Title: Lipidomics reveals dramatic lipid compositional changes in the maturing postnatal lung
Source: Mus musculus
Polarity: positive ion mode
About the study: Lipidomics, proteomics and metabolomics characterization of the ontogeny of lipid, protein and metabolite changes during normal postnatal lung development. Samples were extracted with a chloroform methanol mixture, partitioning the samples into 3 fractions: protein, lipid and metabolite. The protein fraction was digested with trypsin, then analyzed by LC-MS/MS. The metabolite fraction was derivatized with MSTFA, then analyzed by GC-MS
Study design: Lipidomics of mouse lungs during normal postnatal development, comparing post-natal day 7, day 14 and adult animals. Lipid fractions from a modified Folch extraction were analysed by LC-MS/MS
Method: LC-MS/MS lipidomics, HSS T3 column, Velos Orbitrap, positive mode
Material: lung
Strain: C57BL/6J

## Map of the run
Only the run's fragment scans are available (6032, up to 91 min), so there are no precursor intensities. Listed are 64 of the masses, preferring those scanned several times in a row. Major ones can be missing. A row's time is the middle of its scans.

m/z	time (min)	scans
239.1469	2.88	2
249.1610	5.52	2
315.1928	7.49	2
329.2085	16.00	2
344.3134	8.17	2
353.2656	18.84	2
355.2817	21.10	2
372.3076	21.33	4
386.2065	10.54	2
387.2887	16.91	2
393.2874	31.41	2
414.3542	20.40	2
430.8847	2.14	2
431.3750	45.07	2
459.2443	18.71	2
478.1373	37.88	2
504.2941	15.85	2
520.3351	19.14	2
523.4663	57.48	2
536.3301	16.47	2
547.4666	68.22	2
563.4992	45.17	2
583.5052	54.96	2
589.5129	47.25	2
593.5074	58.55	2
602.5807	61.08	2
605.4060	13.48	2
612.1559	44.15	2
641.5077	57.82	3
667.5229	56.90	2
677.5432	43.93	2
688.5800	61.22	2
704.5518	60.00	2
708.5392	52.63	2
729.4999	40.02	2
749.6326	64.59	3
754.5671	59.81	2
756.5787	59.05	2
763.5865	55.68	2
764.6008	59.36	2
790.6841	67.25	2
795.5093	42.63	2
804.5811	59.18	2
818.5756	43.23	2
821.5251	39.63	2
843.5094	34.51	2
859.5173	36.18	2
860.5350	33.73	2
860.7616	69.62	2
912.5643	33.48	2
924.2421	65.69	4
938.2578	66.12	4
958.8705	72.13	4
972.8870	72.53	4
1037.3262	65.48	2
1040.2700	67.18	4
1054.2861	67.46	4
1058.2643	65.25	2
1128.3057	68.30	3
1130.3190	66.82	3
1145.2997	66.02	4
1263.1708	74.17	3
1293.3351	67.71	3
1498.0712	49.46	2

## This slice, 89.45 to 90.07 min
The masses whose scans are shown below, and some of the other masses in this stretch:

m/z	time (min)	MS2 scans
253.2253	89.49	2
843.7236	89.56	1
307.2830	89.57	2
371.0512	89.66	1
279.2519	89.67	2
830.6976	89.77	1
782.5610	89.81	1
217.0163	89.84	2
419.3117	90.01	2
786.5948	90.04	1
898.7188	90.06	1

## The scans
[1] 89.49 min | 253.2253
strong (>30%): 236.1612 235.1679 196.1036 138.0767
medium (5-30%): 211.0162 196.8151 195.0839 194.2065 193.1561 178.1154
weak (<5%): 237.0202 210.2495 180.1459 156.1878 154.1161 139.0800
Composition C15H29N2O+; not identified further. A better scan would help confirm this. Some main peaks are unassigned, so the spectrum may be mixed.

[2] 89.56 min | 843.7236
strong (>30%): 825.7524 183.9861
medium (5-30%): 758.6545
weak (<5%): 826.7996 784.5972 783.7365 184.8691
Tentative composition C49H100N2O6P+.

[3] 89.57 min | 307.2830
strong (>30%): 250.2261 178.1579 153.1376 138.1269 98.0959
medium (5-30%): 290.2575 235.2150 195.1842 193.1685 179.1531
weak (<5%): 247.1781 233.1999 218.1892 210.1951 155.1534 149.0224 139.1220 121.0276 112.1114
Ion C18H35N4+, likely [M+H]+ of C18H34N4; structure open.
Peak formulas, by exact mass:
m/z 98.0959 C6H12N+
m/z 138.1269 C9H16N+ loss of C9H19N3
m/z 139.1220 C8H15N2+ loss of C10H20N2
m/z 153.1376 C9H17N2+ loss of C9H18N2
m/z 178.1579 C12H20N+ loss of C6H15N3
m/z 179.1531 C11H19N2+ loss of C7H16N2
m/z 193.1685 C12H21N2+ loss of C6H14N2
m/z 195.1842 C12H23N2+ loss of C6H12N2
m/z 218.1892 C15H24N+ loss of C3H11N3
m/z 235.2150 C15H27N2+ loss of C3H8N2
m/z 250.2261 C15H28N3+ loss of C3H7N
m/z 290.2575 C18H32N3+ loss of NH3
Ranked candidates for C18H34N4 [M+H]+:
CC1(C)CC(=NN=C2CC(C)(C)NC(C)(C)C2)CC(C)(C)N1, p=22%
CCC1CC(=NN=C2CC(C)(C)NC(C)(C)C2)CC(C)(C)N1, p=9%
something else, p=69%

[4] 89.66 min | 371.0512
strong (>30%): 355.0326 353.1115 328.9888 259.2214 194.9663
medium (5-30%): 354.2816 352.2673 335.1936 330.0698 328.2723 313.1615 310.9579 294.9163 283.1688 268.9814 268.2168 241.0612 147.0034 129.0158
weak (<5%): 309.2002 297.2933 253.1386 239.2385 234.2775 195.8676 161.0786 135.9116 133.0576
Reads as metal adduct ion. A better scan would help confirm this.

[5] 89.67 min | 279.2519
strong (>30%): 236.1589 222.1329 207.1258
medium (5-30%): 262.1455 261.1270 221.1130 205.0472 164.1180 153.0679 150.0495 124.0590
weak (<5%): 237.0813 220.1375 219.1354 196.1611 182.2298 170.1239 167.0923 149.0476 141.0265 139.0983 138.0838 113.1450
Tentative composition C16H31N4+. A better scan would help confirm this. Some main peaks are unassigned, so the spectrum may be mixed.

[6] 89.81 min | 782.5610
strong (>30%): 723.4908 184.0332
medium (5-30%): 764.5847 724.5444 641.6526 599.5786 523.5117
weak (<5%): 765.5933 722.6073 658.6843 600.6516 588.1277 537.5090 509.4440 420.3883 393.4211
A weak lead: PC O-34:2;O, C42H82NO8P, [M+Na]+.
Peak formulas, by exact mass:
m/z 723.4908 C39H73NaO8P+ loss of C3H9N

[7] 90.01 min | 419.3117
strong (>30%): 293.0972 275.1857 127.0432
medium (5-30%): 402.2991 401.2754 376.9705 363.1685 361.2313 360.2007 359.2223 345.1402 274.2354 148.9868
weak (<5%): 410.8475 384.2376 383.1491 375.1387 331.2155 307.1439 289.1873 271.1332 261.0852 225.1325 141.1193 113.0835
Composition C26H43O4+; not identified further. A better scan would help confirm this. Some main peaks are unassigned, so the spectrum may be mixed.

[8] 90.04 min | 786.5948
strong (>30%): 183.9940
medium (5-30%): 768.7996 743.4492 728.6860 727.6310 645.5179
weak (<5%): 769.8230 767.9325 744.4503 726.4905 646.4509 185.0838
Tentative composition C44H85NO8P+. Likely class: Glycerophospholipids.
Peak formulas, by exact mass:
m/z 645.5179 C37H74O6P+ loss of C7H11NO2

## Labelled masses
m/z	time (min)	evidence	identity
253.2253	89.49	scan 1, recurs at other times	probably C15H29N2O+ (the spectrum may be mixed) (perhaps background, or a peak's tail)
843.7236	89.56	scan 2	tentatively C49H100N2O6P+
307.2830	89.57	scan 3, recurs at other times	probably C18H34N4 [M+H]+ (perhaps background, or a peak's tail)
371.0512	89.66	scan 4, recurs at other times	probably a metal adduct ion (perhaps background, or a peak's tail)
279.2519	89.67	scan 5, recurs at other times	tentatively C16H31N4+ (the spectrum may be mixed) (perhaps background, or a peak's tail)
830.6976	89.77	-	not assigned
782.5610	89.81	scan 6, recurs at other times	tentatively PC O-34:2;O, C42H82NO8P [M+Na]+ (perhaps background, or a peak's tail)
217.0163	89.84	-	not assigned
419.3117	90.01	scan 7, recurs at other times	probably C26H43O4+ (the spectrum may be mixed) (perhaps background, or a peak's tail)
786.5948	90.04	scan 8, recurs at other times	tentatively C44H85NO8P+ (perhaps background, or a peak's tail)
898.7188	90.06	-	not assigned